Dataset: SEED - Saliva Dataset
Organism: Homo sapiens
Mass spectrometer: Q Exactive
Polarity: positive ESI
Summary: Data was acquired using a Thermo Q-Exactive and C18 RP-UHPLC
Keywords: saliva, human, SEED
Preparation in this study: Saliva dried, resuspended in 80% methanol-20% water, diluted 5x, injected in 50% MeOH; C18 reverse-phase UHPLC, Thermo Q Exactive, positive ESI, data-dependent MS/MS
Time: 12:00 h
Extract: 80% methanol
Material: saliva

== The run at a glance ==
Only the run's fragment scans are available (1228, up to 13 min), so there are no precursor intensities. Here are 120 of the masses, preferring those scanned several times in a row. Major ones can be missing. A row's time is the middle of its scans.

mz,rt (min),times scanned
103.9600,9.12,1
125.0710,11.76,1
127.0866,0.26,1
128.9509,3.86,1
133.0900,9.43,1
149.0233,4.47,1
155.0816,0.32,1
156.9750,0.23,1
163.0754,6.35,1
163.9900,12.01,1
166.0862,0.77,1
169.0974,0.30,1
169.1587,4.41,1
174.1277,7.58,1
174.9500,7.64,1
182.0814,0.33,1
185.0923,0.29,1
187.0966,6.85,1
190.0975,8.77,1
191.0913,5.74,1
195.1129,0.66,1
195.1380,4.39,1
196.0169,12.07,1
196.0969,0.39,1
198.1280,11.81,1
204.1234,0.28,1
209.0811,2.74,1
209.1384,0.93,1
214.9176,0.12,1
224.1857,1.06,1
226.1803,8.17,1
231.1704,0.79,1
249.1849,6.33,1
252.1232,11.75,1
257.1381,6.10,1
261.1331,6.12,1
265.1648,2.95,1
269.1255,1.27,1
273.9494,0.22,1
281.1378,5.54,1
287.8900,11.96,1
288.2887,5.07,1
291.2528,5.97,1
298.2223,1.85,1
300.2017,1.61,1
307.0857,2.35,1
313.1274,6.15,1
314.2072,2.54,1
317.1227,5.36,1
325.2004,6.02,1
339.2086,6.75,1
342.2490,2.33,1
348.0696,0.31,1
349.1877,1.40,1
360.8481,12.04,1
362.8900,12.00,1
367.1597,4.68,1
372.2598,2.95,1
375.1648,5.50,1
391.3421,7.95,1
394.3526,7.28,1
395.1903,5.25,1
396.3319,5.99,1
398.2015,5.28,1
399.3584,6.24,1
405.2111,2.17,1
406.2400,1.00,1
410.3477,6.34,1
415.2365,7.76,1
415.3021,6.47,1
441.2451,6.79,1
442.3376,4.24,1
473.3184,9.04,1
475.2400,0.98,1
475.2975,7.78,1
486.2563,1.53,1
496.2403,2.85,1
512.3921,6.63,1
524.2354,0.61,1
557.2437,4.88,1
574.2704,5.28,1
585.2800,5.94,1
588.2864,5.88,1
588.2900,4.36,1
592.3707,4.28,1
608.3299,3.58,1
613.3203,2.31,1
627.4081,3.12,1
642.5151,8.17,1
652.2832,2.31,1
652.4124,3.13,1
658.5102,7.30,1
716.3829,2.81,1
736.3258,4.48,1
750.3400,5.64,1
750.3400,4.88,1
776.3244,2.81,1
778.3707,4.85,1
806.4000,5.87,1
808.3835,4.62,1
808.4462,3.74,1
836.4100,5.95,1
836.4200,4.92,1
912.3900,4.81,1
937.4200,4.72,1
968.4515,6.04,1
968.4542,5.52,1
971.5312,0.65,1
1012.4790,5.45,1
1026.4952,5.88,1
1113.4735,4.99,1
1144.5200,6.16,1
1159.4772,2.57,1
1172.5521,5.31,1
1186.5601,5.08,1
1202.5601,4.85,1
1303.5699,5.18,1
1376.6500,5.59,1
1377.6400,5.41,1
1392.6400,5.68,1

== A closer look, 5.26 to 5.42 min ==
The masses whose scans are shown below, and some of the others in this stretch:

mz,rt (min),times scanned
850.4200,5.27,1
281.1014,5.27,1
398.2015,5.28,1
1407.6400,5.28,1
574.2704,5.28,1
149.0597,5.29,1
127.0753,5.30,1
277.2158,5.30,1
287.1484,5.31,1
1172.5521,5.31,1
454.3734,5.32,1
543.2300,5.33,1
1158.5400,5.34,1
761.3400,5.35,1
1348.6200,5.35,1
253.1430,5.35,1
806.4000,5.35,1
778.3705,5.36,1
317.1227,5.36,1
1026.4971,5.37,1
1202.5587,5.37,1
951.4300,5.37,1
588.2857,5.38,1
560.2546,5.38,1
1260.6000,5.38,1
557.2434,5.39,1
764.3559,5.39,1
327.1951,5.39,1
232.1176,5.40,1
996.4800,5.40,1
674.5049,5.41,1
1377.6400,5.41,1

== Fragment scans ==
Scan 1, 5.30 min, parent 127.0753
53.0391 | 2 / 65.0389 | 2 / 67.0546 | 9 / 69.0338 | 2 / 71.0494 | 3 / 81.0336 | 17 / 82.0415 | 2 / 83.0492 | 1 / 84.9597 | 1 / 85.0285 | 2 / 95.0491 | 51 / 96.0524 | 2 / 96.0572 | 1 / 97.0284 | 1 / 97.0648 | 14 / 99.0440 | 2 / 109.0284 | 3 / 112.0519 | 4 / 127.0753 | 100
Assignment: C7H11O2+; most likely C7H10O2 as [M+H]+. No structure assigned. (p = 0.74).
Fragment ions: m/z 53.0391 C4H5+; m/z 65.0389 C5H5+; m/z 67.0546 C5H7+; m/z 71.0494 C4H7O+; m/z 81.0336 C5H5O+; m/z 95.0491 C6H7O+; m/z 97.0648 C6H9O+; m/z 127.0753 C7H11O2+ (precursor)

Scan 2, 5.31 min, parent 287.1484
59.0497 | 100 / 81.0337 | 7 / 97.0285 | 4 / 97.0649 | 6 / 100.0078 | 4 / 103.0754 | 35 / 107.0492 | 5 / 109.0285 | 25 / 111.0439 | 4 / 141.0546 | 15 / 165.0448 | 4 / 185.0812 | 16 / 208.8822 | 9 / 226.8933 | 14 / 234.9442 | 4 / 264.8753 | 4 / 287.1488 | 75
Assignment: Low-mass fragments fit 141.0546 C7H9O3+, 109.0285 C6H5O2+, 103.0754 C5H11O2+, 97.0649 C6H9O+, 81.0337 C5H5O+, 59.0497 C3H7O+. Ranked ion formulas (unconfirmed): C14H23O6+, score 0.34. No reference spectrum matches.

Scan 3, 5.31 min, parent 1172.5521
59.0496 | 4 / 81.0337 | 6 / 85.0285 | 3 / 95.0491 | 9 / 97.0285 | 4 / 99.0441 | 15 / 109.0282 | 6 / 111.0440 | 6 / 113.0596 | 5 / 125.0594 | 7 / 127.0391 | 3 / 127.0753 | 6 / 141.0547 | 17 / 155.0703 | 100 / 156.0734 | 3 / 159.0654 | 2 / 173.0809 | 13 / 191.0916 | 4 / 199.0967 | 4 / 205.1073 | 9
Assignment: Low-mass fragments fit 155.0703 C8H11O3+, 141.0547 C7H9O3+, 127.0753 C7H11O2+, 113.0596 C6H9O2+, 111.0440 C6H7O2+, 109.0282 C6H5O2+, 99.0441 C5H7O2+, 95.0491 C6H7O+, 81.0337 C5H5O+. No formula scored well. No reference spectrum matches.

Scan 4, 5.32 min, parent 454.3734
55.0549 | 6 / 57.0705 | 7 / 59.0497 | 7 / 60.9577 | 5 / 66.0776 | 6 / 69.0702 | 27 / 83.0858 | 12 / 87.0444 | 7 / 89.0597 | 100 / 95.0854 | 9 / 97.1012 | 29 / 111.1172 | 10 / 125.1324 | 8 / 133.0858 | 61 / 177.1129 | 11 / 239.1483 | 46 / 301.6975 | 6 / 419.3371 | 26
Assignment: C23H52NO7+; most likely C23H48O7 as [M+NH4]+. No structure assigned. (p = 0.81).
Fragment ions: m/z 55.0549 C4H7+; m/z 57.0705 C4H9+; m/z 59.0497 C3H7O+; m/z 69.0702 C5H9+; m/z 83.0858 C6H11+; m/z 87.0444 C4H7O2+; m/z 89.0597 C4H9O2+; m/z 95.0854 C7H11+; m/z 97.1012 C7H13+; m/z 111.1172 C8H15+; m/z 125.1324 C9H17+; m/z 133.0858 C6H13O3+; m/z 177.1129 C8H17O4+; m/z 239.1483 C10H23O6+; m/z 419.3371 C23H47O6+

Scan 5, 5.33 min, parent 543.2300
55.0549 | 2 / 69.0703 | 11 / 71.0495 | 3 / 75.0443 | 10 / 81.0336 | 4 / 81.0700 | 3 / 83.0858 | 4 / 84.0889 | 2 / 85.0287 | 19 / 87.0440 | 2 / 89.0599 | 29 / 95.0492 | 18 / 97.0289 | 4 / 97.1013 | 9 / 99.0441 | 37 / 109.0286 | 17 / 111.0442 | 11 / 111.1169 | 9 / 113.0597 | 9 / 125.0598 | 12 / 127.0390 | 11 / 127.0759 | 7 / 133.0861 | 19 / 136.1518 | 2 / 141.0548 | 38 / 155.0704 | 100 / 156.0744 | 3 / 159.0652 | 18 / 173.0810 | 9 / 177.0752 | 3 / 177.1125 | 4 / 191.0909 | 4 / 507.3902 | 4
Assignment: Tentative composition C22H39O15+. This ion alone may not settle the call. (p = 0.68).
Fragment ions: m/z 69.0703 C5H9+; m/z 75.0443 C3H7O2+; m/z 81.0336 C5H5O+; m/z 83.0858 C6H11+; m/z 85.0287 C4H5O2+; m/z 89.0599 C4H9O2+; m/z 95.0492 C6H7O+; m/z 97.0289 C5H5O2+; m/z 97.1013 C7H13+; m/z 99.0441 C5H7O2+; m/z 109.0286 C6H5O2+; m/z 111.0442 C6H7O2+; m/z 111.1169 C8H15+; m/z 113.0597 C6H9O2+; m/z 125.0598 C7H9O2+; m/z 127.0390 C6H7O3+; m/z 127.0759 C7H11O2+; m/z 133.0861 C6H13O3+; m/z 141.0548 C7H9O3+; m/z 155.0704 C8H11O3+; m/z 159.0652 C7H11O4+; m/z 173.0810 C8H13O4+; m/z 177.1125 C8H17O4+

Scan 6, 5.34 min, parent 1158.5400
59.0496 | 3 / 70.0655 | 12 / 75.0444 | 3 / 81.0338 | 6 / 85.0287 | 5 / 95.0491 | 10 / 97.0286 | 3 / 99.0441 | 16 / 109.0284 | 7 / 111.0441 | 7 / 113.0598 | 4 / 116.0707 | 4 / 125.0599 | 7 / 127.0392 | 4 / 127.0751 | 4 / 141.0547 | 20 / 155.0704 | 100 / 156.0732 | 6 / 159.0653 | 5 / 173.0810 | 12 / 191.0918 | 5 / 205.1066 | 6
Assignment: Tentative composition C48H88NO30+. (p = 0.58).
Fragment ions: m/z 81.0338 C5H5O+; m/z 85.0287 C4H5O2+; m/z 95.0491 C6H7O+; m/z 99.0441 C5H7O2+; m/z 109.0284 C6H5O2+; m/z 111.0441 C6H7O2+; m/z 113.0598 C6H9O2+; m/z 125.0599 C7H9O2+; m/z 127.0751 C7H11O2+; m/z 141.0547 C7H9O3+; m/z 155.0704 C8H11O3+; m/z 159.0653 C7H11O4+; m/z 173.0810 C8H13O4+; m/z 191.0918 C8H15O5+; m/z 205.1066 C9H17O5+

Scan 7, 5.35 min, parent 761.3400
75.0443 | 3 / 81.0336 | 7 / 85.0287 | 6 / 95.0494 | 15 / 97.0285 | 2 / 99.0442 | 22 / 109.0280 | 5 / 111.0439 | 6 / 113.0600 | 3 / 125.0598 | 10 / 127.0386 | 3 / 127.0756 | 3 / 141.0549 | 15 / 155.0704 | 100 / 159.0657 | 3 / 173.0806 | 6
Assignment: Low-mass fragments fit 155.0704 C8H11O3+, 141.0549 C7H9O3+, 125.0598 C7H9O2+, 111.0439 C6H7O2+, 99.0442 C5H7O2+, 95.0494 C6H7O+, 85.0287 C4H5O2+, 81.0336 C5H5O+. No formula scored well. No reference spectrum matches.

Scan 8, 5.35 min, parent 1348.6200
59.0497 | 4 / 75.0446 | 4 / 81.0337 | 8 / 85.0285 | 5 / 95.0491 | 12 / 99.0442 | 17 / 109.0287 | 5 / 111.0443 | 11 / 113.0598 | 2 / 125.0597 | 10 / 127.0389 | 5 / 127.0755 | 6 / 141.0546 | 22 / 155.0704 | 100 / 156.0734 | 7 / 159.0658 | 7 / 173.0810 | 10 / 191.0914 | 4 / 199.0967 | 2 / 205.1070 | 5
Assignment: Low-mass fragments fit 155.0704 C8H11O3+, 141.0546 C7H9O3+, 127.0755 C7H11O2+, 125.0597 C7H9O2+, 111.0443 C6H7O2+, 109.0287 C6H5O2+, 99.0442 C5H7O2+, 95.0491 C6H7O+, 81.0337 C5H5O+. No formula scored well. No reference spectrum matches.

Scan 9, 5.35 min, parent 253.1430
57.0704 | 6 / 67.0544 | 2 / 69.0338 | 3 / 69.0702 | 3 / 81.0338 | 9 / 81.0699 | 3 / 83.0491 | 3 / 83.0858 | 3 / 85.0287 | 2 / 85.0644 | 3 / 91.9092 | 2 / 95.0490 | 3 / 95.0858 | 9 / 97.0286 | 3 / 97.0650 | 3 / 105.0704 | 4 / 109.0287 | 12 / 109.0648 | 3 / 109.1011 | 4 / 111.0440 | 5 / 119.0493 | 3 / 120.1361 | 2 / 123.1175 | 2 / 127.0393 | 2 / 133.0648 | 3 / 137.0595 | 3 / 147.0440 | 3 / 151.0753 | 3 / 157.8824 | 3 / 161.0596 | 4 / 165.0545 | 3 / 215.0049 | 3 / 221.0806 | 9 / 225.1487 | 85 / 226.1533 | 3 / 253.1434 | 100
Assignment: Tentative composition C14H21O4+. (p = 0.89).
Fragment ions: m/z 57.0704 C4H9+; m/z 81.0338 C5H5O+; m/z 81.0699 C6H9+; m/z 95.0858 C7H11+; m/z 105.0704 C8H9+; m/z 109.0287 C6H5O2+; m/z 109.1011 C8H13+; m/z 111.0440 C6H7O2+; m/z 225.1487 C13H21O3+; m/z 253.1434 C14H21O4+ (precursor)
Structure candidates for C14H20O4 [M+H]+, most likely first: 4-hydroxy-6-(2-oxononyl)pyran-2-one, CCCCCCCC(=O)Cc1cc(O)cc(=O)o1 9%; CCCCCCCc1cc(OC)c(C=O)c(=O)o1 (in silico) 6%; CCCCCCCCc1cc(O)c(C=O)c(=O)o1 (in silico) 4%; not listed 81%

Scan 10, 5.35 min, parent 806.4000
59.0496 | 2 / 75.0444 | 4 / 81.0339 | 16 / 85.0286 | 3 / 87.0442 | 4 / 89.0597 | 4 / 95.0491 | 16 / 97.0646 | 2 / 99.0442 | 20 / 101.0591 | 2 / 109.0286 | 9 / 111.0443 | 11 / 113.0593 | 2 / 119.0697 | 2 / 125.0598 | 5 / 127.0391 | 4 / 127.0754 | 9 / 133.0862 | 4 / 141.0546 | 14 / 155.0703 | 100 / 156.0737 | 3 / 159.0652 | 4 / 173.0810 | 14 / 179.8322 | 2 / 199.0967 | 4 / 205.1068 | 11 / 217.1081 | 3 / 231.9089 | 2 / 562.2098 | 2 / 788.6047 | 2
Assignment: Low-mass fragments fit 173.0810 C8H13O4+, 155.0703 C8H11O3+, 141.0546 C7H9O3+, 127.0754 C7H11O2+, 125.0598 C7H9O2+, 111.0443 C6H7O2+, 109.0286 C6H5O2+, 99.0442 C5H7O2+, 95.0491 C6H7O+, 81.0339 C5H5O+. No formula scored well. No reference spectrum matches.

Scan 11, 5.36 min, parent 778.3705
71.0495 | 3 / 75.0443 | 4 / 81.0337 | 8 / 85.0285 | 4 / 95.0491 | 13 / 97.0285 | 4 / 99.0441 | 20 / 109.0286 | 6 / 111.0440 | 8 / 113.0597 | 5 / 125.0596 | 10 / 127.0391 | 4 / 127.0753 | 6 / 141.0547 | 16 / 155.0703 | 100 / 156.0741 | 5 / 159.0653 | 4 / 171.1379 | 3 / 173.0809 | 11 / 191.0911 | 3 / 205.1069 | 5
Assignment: Tentative composition C32H60NO20+. (p = 0.66).
Fragment ions: m/z 75.0443 C3H7O2+; m/z 81.0337 C5H5O+; m/z 85.0285 C4H5O2+; m/z 95.0491 C6H7O+; m/z 99.0441 C5H7O2+; m/z 109.0286 C6H5O2+; m/z 111.0440 C6H7O2+; m/z 113.0597 C6H9O2+; m/z 125.0596 C7H9O2+; m/z 127.0391 C6H7O3+; m/z 127.0753 C7H11O2+; m/z 141.0547 C7H9O3+; m/z 155.0703 C8H11O3+; m/z 159.0653 C7H11O4+; m/z 173.0809 C8H13O4+; m/z 205.1069 C9H17O5+

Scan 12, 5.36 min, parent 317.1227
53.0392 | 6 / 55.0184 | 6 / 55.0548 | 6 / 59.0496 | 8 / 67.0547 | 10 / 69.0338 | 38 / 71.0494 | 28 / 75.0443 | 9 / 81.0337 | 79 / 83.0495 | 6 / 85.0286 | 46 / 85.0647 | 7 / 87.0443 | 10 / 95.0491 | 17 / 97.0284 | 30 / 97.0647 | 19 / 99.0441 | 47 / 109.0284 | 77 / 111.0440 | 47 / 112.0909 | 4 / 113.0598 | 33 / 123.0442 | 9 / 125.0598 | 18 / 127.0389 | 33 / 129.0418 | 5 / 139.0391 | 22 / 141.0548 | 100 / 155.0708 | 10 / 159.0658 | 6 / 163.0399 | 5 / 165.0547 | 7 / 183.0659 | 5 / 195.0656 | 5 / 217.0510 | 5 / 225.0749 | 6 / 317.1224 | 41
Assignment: Tentative composition C14H21O8+. (p = 0.81).
Fragment ions: m/z 53.0392 C4H5+; m/z 55.0184 C3H3O+; m/z 55.0548 C4H7+; m/z 59.0496 C3H7O+; m/z 67.0547 C5H7+; m/z 69.0338 C4H5O+; m/z 71.0494 C4H7O+; m/z 75.0443 C3H7O2+; m/z 81.0337 C5H5O+; m/z 83.0495 C5H7O+; m/z 85.0286 C4H5O2+; m/z 85.0647 C5H9O+; m/z 87.0443 C4H7O2+; m/z 95.0491 C6H7O+; m/z 97.0284 C5H5O2+; m/z 97.0647 C6H9O+; m/z 99.0441 C5H7O2+; m/z 109.0284 C6H5O2+; m/z 111.0440 C6H7O2+; m/z 113.0598 C6H9O2+; m/z 123.0442 C7H7O2+; m/z 125.0598 C7H9O2+; m/z 127.0389 C6H7O3+; m/z 139.0391 C7H7O3+; m/z 141.0548 C7H9O3+; m/z 155.0708 C8H11O3+; m/z 159.0658 C7H11O4+; m/z 163.0399 C9H7O3+; m/z 165.0547 C9H9O3+; m/z 183.0659 C9H11O4+; m/z 195.0656 C10H11O4+; m/z 317.1224 C14H21O8+ (precursor)

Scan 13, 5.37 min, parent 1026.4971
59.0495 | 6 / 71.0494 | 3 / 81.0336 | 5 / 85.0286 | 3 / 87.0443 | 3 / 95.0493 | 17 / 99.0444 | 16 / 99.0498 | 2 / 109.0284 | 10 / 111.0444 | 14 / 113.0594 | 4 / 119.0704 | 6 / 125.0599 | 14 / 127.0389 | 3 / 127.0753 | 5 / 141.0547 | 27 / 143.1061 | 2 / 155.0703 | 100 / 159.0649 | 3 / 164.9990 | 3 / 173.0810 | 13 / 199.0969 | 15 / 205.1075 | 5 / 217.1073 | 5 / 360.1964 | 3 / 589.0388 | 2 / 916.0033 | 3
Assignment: Low-mass fragments fit 155.0703 C8H11O3+, 141.0547 C7H9O3+, 125.0599 C7H9O2+, 119.0704 C5H11O3+, 111.0444 C6H7O2+, 109.0284 C6H5O2+, 99.0444 C5H7O2+, 95.0493 C6H7O+, 81.0336 C5H5O+, 59.0495 C3H7O+. No formula scored well. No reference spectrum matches.

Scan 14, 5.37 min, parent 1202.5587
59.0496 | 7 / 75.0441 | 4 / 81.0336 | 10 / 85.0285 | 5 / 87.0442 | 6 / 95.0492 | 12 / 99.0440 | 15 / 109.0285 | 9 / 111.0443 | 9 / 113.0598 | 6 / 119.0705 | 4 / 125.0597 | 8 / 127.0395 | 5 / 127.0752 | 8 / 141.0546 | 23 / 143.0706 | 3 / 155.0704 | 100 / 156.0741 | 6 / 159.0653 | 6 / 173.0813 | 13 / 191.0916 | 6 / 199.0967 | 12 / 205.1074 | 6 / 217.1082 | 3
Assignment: Low-mass fragments fit 173.0813 C8H13O4+, 159.0653 C7H11O4+, 155.0704 C8H11O3+, 141.0546 C7H9O3+, 127.0752 C7H11O2+, 125.0597 C7H9O2+, 113.0598 C6H9O2+, 111.0443 C6H7O2+, 109.0285 C6H5O2+, 99.0440 C5H7O2+, 95.0492 C6H7O+, 87.0442 C4H7O2+, 81.0336 C5H5O+, 59.0496 C3H7O+. No formula scored well. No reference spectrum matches.

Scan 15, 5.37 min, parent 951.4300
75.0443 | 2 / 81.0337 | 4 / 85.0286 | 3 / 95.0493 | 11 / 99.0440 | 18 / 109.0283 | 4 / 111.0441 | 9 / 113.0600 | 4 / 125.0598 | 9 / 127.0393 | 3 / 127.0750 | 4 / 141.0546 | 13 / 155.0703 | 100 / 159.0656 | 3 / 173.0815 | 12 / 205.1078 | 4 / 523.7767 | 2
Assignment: Low-mass fragments fit 155.0703 C8H11O3+, 141.0546 C7H9O3+, 125.0598 C7H9O2+, 111.0441 C6H7O2+, 99.0440 C5H7O2+, 95.0493 C6H7O+. No formula scored well. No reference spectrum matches.

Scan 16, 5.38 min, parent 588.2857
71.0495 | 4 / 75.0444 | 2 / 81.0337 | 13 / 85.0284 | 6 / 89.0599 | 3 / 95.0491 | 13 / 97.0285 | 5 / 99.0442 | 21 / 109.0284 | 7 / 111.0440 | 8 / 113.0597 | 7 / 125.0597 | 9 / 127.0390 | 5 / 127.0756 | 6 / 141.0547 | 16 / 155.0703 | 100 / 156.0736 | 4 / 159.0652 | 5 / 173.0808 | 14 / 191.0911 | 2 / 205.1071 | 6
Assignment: Tentative composition C24H46NO15+. This ion alone may not settle the call. (p = 0.52).
Fragment ions: m/z 81.0337 C5H5O+; m/z 85.0284 C4H5O2+; m/z 95.0491 C6H7O+; m/z 97.0285 C5H5O2+; m/z 99.0442 C5H7O2+; m/z 109.0284 C6H5O2+; m/z 111.0440 C6H7O2+; m/z 113.0597 C6H9O2+; m/z 125.0597 C7H9O2+; m/z 127.0390 C6H7O3+; m/z 127.0756 C7H11O2+; m/z 141.0547 C7H9O3+; m/z 155.0703 C8H11O3+; m/z 159.0652 C7H11O4+; m/z 173.0808 C8H13O4+; m/z 205.1071 C9H17O5+

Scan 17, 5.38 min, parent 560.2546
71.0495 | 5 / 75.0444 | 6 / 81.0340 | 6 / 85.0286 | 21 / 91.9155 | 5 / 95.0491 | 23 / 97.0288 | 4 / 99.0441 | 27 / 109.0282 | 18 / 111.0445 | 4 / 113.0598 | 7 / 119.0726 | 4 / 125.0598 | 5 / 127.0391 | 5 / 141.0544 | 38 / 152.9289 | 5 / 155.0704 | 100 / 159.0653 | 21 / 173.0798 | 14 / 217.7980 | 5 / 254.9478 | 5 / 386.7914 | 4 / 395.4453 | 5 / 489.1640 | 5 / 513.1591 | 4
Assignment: C22H42NO15+; most likely C22H38O15 as [M+NH4]+. No structure assigned. (p = 0.85).
Fragment ions: m/z 71.0495 C4H7O+; m/z 75.0444 C3H7O2+; m/z 81.0340 C5H5O+; m/z 85.0286 C4H5O2+; m/z 95.0491 C6H7O+; m/z 97.0288 C5H5O2+; m/z 99.0441 C5H7O2+; m/z 109.0282 C6H5O2+; m/z 111.0445 C6H7O2+; m/z 113.0598 C6H9O2+; m/z 125.0598 C7H9O2+; m/z 127.0391 C6H7O3+; m/z 141.0544 C7H9O3+; m/z 155.0704 C8H11O3+; m/z 159.0653 C7H11O4+

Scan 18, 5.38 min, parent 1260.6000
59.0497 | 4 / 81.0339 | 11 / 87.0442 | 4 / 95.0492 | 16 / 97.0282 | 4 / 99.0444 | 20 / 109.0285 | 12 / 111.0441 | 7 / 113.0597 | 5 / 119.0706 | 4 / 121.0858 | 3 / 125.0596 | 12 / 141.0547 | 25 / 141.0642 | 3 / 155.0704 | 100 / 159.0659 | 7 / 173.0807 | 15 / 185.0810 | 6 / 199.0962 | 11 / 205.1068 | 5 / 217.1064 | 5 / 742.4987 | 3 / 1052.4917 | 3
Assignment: Low-mass fragments fit 155.0704 C8H11O3+, 141.0547 C7H9O3+, 125.0596 C7H9O2+, 111.0441 C6H7O2+, 109.0285 C6H5O2+, 99.0444 C5H7O2+, 95.0492 C6H7O+, 81.0339 C5H5O+. No formula scored well. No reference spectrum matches.

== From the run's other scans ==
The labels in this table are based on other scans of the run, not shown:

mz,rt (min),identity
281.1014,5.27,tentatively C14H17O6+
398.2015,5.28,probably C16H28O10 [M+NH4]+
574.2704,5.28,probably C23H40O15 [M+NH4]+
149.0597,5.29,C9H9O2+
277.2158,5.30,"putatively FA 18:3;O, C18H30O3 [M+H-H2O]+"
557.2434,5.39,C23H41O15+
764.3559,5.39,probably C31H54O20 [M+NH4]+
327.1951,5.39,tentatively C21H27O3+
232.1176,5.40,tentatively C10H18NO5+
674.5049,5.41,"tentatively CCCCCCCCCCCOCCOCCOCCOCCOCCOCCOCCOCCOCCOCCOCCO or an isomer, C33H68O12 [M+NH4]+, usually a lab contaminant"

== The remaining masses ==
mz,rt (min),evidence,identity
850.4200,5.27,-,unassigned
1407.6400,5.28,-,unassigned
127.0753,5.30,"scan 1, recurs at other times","probably C7H10O2 [M+H]+ (perhaps background, or a peak's tail)"
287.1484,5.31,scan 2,unassigned
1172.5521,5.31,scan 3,unassigned
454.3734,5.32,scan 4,probably C23H48O7 [M+NH4]+
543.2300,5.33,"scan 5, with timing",probably [M+H]+ of the molecule that gives 560.2546 (C22H38O15)
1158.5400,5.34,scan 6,tentatively C48H88NO30+
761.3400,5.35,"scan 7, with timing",probably [2M+H]+ of the molecule that gives 398.2015 (C16H28O10)
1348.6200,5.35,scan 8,unassigned
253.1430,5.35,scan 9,tentatively C14H21O4+
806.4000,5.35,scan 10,unassigned
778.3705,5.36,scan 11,tentatively C32H60NO20+
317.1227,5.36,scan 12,tentatively C14H21O8+
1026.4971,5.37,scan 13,unassigned
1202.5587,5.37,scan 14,unassigned
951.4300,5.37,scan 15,unassigned
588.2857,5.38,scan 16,tentatively C24H46NO15+
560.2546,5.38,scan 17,probably C22H38O15 [M+NH4]+
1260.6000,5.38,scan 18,unassigned
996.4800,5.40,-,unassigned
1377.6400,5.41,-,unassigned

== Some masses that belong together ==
- At 5.28 min, 2 masses probably come from one molecule, C16H28O10: 398.2015 [M+NH4]+ and 761.3400 [2M+H]+.
- At 5.38 min, 2 masses probably come from one molecule, C22H38O15: 560.2546 [M+NH4]+ and 543.2300 [M+H]+.